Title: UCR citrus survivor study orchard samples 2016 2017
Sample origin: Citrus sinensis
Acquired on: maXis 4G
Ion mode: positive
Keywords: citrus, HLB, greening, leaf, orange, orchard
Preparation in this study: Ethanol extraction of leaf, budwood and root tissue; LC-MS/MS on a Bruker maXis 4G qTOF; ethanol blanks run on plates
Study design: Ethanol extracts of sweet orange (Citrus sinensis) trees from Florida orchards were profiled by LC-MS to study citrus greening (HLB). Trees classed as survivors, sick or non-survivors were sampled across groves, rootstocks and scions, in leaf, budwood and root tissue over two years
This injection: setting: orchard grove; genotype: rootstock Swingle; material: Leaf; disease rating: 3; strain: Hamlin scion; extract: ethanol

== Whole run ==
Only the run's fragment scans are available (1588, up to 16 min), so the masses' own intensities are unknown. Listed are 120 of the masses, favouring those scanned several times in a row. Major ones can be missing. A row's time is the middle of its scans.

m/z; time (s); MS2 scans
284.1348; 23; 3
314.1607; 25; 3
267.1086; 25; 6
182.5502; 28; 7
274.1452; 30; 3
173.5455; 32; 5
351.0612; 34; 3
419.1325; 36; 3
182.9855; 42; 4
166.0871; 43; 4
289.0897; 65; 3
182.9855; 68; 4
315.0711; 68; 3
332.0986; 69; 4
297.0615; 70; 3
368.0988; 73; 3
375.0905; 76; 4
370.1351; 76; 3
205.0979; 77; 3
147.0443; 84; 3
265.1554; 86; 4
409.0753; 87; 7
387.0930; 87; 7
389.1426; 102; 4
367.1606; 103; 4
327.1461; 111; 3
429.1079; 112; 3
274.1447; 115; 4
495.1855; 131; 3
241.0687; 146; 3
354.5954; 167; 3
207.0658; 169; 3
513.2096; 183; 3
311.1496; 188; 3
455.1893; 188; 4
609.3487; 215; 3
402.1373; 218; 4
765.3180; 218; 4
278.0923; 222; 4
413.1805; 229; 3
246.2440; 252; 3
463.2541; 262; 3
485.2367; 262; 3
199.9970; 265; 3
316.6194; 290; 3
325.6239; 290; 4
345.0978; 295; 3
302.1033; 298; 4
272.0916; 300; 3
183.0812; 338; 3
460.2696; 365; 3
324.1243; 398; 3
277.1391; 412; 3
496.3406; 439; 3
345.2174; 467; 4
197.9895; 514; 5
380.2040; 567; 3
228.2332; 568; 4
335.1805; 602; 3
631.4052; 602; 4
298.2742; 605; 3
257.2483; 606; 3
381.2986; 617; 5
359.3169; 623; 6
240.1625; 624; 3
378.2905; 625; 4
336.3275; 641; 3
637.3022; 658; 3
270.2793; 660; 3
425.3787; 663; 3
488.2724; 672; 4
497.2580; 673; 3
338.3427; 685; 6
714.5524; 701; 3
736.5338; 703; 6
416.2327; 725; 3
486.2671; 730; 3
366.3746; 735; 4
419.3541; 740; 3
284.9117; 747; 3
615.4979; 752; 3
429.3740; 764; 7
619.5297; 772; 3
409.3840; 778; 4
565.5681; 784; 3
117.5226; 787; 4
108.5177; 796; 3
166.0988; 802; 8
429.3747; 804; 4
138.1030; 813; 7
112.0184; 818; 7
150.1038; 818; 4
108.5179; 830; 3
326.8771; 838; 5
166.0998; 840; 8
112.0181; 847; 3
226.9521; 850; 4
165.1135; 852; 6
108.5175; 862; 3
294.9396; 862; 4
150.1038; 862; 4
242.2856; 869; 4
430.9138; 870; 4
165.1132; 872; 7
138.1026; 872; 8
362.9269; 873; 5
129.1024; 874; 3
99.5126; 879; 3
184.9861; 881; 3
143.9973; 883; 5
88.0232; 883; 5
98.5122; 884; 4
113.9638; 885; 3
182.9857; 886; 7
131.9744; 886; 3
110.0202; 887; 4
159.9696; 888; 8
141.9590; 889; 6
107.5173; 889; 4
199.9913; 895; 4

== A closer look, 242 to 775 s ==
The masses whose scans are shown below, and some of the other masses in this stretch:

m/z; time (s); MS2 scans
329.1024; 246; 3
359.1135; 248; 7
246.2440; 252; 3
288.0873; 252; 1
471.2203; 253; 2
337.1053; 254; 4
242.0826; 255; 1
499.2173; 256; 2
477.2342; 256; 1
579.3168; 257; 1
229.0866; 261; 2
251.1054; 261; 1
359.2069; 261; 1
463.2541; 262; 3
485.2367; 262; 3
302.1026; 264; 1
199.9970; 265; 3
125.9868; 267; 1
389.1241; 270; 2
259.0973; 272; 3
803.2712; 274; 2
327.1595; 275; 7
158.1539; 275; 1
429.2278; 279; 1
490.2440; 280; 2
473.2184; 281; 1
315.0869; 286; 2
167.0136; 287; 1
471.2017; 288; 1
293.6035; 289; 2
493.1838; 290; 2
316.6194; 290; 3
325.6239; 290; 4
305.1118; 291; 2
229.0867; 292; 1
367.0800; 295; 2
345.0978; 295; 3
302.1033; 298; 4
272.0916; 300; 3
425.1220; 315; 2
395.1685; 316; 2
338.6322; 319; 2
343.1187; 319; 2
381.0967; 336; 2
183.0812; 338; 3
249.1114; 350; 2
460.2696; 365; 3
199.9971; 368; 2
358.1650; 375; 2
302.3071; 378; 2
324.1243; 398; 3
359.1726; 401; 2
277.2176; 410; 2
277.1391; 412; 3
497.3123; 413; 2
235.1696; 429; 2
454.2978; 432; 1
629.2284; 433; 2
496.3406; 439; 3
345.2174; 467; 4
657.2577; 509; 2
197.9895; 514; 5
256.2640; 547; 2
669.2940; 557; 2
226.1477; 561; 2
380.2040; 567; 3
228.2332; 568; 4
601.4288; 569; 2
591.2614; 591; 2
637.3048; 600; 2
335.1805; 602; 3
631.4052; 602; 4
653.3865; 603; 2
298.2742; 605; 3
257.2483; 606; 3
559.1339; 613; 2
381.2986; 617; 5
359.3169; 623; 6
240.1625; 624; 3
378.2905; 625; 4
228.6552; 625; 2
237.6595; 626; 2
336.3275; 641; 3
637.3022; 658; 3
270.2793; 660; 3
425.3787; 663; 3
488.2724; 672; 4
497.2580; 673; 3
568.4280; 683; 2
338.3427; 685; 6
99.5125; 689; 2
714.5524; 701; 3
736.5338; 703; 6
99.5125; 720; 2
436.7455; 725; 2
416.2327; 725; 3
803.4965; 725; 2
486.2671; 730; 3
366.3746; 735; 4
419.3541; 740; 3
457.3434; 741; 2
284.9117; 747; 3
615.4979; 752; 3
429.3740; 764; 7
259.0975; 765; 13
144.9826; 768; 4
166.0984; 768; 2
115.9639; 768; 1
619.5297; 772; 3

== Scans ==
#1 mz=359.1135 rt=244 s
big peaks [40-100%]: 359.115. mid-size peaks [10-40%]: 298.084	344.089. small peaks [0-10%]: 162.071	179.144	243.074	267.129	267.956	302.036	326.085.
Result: The ion is C19H19O7+. A better scan would help confirm this.

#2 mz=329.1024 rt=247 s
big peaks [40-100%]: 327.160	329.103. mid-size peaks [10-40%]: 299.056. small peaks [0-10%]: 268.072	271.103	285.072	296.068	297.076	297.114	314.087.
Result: Ion formula probably C18H17O6+.

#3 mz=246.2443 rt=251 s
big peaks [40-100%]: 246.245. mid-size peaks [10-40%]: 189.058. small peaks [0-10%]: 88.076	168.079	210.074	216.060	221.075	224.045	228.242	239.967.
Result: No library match. No confident formula. Fragments with one fitting formula: 88.076 C4H10NO+.

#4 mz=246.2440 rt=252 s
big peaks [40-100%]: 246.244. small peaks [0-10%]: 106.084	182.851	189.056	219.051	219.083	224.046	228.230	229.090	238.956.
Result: Ion formula probably C14H32NO2+. A better scan would help confirm this.

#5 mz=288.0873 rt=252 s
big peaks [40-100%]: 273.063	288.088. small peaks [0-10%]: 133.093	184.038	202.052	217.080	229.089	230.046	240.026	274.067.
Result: Ion C15H14NO5+, likely [M+H]+ of C15H13NO5; structure open. A better scan would help confirm this.
Assigned peaks: 288.088 = precursor; 230.046 = C12H8NO4+ (loss of C3H6O); 184.038 = C11H6NO2+

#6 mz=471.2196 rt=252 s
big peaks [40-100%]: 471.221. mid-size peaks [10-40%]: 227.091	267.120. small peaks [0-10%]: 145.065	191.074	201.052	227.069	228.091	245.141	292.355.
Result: The ion is C21H36NaO10+. A better scan would help confirm this.

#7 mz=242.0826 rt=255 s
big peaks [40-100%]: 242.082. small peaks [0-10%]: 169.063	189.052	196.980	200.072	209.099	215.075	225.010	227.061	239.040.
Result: Ion formula probably C14H12NO3+. A better scan would help confirm this.

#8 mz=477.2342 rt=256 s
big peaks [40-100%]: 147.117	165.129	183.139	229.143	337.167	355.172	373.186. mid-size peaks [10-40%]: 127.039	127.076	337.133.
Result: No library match. No confident formula. Fragments with one fitting formula: 147.117 C11H15+, 127.076 C7H11O2+.

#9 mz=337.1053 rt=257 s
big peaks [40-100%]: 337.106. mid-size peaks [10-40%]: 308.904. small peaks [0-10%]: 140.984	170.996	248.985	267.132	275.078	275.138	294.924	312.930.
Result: The ion is C18H18NaO5+. This ion alone may not settle the call.

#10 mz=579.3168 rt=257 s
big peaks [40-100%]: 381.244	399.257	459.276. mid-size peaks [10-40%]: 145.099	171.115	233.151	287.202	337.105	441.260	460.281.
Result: Ion formula probably C31H47O10+.

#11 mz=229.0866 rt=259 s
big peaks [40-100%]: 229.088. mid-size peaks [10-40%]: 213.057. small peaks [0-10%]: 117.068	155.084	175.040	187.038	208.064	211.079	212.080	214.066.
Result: The ion is C14H13O3+.

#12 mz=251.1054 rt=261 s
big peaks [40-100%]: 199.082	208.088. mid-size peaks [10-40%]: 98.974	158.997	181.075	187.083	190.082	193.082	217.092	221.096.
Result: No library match. No confident formula. Neutral losses: CH2O to 221.096.

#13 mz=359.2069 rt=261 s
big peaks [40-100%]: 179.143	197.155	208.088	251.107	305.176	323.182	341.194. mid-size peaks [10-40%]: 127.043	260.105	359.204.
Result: Ion formula probably C18H31O7+. This ion alone may not settle the call.

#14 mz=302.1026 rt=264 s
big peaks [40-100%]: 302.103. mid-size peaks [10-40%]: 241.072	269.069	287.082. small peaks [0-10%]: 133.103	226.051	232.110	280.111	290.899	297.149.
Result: Ion formula probably C16H16NO5+.

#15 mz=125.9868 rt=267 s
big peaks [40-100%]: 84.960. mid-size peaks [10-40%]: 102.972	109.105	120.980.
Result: Reads as inorganic or metal-containing ion.

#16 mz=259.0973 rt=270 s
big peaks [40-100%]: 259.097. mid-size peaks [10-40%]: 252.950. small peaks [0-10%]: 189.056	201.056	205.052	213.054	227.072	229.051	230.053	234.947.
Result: The ion is C15H15O4+. A better scan would help confirm this.

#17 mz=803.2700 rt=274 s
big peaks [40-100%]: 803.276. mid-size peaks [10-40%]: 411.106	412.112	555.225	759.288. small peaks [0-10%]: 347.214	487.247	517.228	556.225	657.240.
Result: Ion formula probably C37H48NaO18+. A better scan would help confirm this.
Assigned peaks: 803.276 = precursor; 759.288 = C36H48NaO16+ (loss of CO2)

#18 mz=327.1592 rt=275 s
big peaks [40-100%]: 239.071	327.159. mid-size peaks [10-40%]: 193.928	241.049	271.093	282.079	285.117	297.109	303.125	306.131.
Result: Ion formula probably C20H23O4+.

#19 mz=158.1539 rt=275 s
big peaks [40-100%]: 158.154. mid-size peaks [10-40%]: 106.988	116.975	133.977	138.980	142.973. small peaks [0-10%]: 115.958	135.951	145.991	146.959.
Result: Ion formula probably C9H20NO+.

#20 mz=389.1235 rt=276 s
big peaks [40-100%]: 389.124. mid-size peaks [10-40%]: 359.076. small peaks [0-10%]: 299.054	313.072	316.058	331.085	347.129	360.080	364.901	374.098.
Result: Ion C20H21O8+, likely [M+H]+ of C20H20O8; structure open.
Assigned peaks: 389.124 = precursor; 359.076 = C18H15O8+ (loss of C2H6); 313.072 = C17H13O6+ (loss of C3H8O2); 299.054 = C16H11O6+ (loss of C4H10O2)

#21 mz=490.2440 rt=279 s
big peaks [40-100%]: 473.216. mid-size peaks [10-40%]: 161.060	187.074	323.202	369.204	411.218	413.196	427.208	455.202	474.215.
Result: Ion formula probably C26H36NO8+.
Assigned peaks: 474.215 = C25H32NO8+ (loss of CH4); 473.216 = C26H33O8+ (loss of NH3); 455.202 = C26H31O7+ (loss of H2O + NH3); 427.208 = C25H31O6+ (loss of CH5NO2); 413.196 = C24H29O6+ (loss of C2H7NO2); 411.218 = C25H31O5+ (loss of CH5NO3); 369.204 = C23H29O4+; 323.202 = C22H27O2+; 187.074 = C12H11O2+; 161.060 = C10H9O2+

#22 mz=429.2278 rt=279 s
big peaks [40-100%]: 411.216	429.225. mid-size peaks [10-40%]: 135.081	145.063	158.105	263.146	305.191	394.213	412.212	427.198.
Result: Ion formula probably C25H33O6+.

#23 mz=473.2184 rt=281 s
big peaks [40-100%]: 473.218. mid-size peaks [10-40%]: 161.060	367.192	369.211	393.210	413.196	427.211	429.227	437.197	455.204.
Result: Ion formula probably C26H33O8+.
Ranked candidates for C26H32O8 [M+H]+: Obacunoic acid, CC(C)(O)C1CC(=O)C2(C)C(CCC3(C)C(c4ccoc4)OC(=O)C4OC432)C1(C)C=CC(=O)O: 0.20; CC1(C)OC2CC(=O)OCC23C1CC(O)C1(C)C3CCC2(C)C(c3ccoc3)OC(=O)C3OC321: 0.09; Isoobacunoic acid, CC1(C)OC(CC(=O)O)C2(C)C1CC(=O)C1(C)C2CCC2(C)C(c3ccoc3)OC(=O)C3OC321: 0.06; none of these: 0.65
Assigned peaks: 473.218 = precursor; 455.204 = C26H31O7+ (loss of H2O); 437.197 = C26H29O6+ (loss of 2 H2O); 429.227 = C25H33O6+ (loss of CO2); 427.211 = C25H31O6+ (loss of CH2O2); 413.196 = C24H29O6+ (loss of C2H4O2); 367.192 = C23H27O4+; 161.060 = C10H9O2+

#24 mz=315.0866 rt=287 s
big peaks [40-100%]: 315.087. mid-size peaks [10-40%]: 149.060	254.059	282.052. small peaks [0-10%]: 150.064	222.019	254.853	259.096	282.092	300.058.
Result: Ion C17H15O6+, likely [M+H]+ of C17H14O6; structure open.

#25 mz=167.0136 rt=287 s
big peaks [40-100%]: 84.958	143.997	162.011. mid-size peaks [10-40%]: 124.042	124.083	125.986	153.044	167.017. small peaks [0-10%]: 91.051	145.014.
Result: Reads as calcium adduct ion (CaC5H7N2O2+). A better scan would help confirm this.

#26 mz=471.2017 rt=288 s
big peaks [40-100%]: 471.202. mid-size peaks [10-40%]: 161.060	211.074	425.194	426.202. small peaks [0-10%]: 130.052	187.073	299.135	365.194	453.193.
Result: Tentatively Limonin, CC1(C)OC2CC(=O)OCC23C1CC(=O)C1(C)C3CCC2(C)C(c3ccoc3)OC(=O)C3OC321 (C26H30O8, [M+H]+).

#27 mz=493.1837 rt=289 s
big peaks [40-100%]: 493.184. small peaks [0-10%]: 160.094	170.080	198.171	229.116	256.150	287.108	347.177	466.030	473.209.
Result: Elutes with scan 26, and together they fit one molecule, C26H30O8, as [M+H]+ there and [M+Na]+ here. So this ion is probably C26H30NaO8+.

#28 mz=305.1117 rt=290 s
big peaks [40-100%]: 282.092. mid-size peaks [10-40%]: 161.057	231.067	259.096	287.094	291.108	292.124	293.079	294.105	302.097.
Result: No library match. No confident formula.

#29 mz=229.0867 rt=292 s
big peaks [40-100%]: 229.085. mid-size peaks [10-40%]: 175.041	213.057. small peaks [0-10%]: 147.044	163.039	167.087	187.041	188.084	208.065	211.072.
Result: The ion is C14H13O3+.

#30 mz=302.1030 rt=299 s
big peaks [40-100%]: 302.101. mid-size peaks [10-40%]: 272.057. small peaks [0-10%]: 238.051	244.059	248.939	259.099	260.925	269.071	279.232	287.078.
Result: The ion is C16H16NO5+.

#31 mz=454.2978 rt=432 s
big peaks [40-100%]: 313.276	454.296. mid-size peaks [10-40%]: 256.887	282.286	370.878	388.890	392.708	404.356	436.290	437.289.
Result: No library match. No confident formula. Neutral losses: H2O to 436.290, C2H8NO4P to 313.276.

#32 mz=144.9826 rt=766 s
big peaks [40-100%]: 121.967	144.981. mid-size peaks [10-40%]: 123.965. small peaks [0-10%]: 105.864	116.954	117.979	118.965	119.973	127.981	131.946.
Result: Reads as inorganic or metal-containing ion.

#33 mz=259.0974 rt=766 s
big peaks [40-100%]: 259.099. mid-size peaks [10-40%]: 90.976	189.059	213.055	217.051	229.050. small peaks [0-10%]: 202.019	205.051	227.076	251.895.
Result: Ion C15H15O4+, likely [M+H]+ of C15H14O4; structure open.

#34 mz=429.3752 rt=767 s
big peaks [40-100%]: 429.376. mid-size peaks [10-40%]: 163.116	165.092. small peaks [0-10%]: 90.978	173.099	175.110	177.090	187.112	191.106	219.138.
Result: The ion is C29H49O2+. A better scan would help confirm this.
Assigned peaks: 429.376 = precursor; 219.138 = C14H19O2+; 191.106 = C12H15O2+; 187.112 = C13H15O+; 177.090 = C11H13O2+; 165.092 = C10H13O2+

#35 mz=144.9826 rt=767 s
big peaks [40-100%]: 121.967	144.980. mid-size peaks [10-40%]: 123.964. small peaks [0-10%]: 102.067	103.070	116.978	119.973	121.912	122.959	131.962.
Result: Reads as inorganic or metal-containing ion.

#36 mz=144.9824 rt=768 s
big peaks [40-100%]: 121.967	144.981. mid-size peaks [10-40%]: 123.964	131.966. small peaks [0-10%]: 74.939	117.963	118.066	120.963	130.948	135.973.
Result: Reads as inorganic or metal-containing ion.

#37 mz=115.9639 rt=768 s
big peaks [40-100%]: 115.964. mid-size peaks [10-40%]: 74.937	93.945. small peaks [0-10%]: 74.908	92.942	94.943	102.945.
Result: Reads as inorganic or metal-containing ion.

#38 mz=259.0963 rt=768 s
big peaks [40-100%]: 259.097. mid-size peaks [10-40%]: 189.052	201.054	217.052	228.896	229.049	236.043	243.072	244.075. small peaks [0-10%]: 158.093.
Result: Ion formula probably C15H15O4+.

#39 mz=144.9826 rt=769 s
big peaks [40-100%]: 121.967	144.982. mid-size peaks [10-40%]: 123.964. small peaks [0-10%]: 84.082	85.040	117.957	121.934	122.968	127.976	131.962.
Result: Reads as inorganic or metal-containing ion.

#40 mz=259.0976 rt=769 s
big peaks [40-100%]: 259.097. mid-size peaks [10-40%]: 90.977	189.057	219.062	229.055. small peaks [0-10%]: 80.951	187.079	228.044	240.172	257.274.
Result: Ion formula probably C15H15O4+. A better scan would help confirm this.

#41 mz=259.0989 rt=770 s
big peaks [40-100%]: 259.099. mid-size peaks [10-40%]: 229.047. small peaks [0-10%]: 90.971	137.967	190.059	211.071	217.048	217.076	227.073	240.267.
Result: Ion formula probably C15H15O4+. A better scan would help confirm this.

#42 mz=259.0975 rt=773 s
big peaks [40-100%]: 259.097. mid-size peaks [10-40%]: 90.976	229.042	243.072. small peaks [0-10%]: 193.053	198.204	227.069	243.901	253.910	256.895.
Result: The ion is C15H15O4+. A better scan would help confirm this.

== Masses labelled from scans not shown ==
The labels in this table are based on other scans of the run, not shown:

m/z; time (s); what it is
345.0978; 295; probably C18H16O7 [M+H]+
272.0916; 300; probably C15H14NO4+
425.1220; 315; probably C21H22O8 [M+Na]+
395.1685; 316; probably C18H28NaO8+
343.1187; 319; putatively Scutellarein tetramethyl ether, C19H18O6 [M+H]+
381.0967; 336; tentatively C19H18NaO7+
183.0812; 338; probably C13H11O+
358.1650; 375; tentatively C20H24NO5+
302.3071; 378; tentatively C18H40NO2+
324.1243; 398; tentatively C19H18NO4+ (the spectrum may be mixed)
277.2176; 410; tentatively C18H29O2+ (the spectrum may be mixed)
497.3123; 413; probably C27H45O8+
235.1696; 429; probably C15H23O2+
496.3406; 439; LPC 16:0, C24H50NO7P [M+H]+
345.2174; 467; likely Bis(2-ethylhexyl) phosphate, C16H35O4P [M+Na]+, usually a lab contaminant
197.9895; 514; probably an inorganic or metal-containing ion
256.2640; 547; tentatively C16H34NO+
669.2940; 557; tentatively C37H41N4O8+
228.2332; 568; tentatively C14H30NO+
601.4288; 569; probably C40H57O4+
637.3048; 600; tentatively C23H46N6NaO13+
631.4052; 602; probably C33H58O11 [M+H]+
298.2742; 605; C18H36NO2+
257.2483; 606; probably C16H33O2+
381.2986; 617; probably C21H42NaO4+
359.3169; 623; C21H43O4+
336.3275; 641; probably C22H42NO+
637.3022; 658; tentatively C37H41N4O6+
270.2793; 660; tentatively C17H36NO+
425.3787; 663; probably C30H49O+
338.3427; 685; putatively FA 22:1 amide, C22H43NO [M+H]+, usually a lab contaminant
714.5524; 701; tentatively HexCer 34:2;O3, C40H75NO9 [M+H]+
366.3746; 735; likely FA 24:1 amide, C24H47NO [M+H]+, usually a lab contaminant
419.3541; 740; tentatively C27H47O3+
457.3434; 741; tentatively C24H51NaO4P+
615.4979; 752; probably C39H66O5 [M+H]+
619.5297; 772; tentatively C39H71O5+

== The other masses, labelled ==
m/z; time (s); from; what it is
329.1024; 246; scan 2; tentatively C18H17O6+
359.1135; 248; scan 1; probably C19H19O7+
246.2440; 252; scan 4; tentatively C14H32NO2+
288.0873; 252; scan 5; probably C15H13NO5 [M+H]+
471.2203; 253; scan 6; probably C21H36NaO10+
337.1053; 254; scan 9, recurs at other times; probably C18H18NaO5+ (perhaps background, or a peak's tail)
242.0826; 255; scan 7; tentatively C14H12NO3+
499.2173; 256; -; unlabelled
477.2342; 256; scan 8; unlabelled
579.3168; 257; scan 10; tentatively C31H47O10+
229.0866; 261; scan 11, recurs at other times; probably C14H13O3+ (perhaps background, or a peak's tail)
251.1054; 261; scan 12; unlabelled
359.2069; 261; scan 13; tentatively C18H31O7+
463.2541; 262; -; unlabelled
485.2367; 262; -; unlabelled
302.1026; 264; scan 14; tentatively C16H16NO5+
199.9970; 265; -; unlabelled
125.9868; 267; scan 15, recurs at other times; probably an inorganic or metal-containing ion (perhaps background, or a peak's tail)
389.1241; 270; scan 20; probably C20H20O8 [M+H]+
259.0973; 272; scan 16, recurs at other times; probably C15H15O4+ (perhaps background, or a peak's tail)
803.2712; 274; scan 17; tentatively C37H48NaO18+
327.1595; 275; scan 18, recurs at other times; tentatively C20H23O4+ (perhaps background, or a peak's tail)
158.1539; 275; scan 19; tentatively C9H20NO+
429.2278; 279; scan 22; tentatively C25H33O6+
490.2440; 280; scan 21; tentatively C26H36NO8+
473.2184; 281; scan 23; tentatively C26H33O8+
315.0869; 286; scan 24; probably C17H14O6 [M+H]+
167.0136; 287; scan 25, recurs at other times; probably a calcium adduct ion (perhaps background, or a peak's tail)
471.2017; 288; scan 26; tentatively Limonin, C26H30O8 [M+H]+
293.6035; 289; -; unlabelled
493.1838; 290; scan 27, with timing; probably [M+Na]+ of the molecule that gives 471.2017 (tentatively Limonin)
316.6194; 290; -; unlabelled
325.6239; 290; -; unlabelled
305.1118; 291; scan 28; unlabelled
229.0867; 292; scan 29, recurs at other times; probably C14H13O3+ (perhaps background, or a peak's tail)
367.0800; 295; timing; probably [M+Na]+ of the molecule that gives 345.0978 (C18H16O7)
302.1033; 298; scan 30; probably C16H16NO5+
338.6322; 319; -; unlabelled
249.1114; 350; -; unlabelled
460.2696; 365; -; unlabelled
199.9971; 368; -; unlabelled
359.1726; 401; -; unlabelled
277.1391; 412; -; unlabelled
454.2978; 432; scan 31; unlabelled
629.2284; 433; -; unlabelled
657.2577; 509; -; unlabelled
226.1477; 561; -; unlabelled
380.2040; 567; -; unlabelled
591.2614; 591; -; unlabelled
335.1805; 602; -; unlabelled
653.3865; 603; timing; probably [M+Na]+ of the molecule that gives 631.4052 (C33H58O11)
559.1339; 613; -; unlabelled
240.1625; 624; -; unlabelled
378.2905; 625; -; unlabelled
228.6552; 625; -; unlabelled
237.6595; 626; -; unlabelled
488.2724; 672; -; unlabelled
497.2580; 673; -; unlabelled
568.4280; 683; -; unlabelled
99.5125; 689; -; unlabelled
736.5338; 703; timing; probably [M+Na]+ of the molecule that gives 714.5524 (tentatively HexCer 34:2;O3)
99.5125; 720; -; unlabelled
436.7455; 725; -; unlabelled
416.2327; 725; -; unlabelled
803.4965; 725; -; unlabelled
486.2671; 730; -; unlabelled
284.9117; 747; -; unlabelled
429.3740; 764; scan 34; probably C29H49O2+
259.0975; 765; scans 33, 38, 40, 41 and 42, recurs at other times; probably C15H14O4 [M+H]+ (perhaps background, or a peak's tail)
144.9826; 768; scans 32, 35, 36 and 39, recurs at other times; probably an inorganic or metal-containing ion (perhaps background, or a peak's tail)
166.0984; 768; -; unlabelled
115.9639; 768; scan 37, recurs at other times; probably an inorganic or metal-containing ion (perhaps background, or a peak's tail)

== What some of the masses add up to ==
- At 288 s, 2 masses probably come from one molecule, tentatively Limonin (C26H30O8): 471.2017 [M+H]+ and 493.1838 [M+Na]+.
- At 295 s, 2 masses probably come from one molecule, C18H16O7: 345.0978 [M+H]+ and 367.0800 [M+Na]+.
- At 602 s, 2 masses probably come from one molecule, C33H58O11: 631.4052 [M+H]+ and 653.3865 [M+Na]+.
- At 701 s, 2 masses probably come from one molecule, tentatively HexCer 34:2;O3 (C40H75NO9): 714.5524 [M+H]+ and 736.5338 [M+Na]+.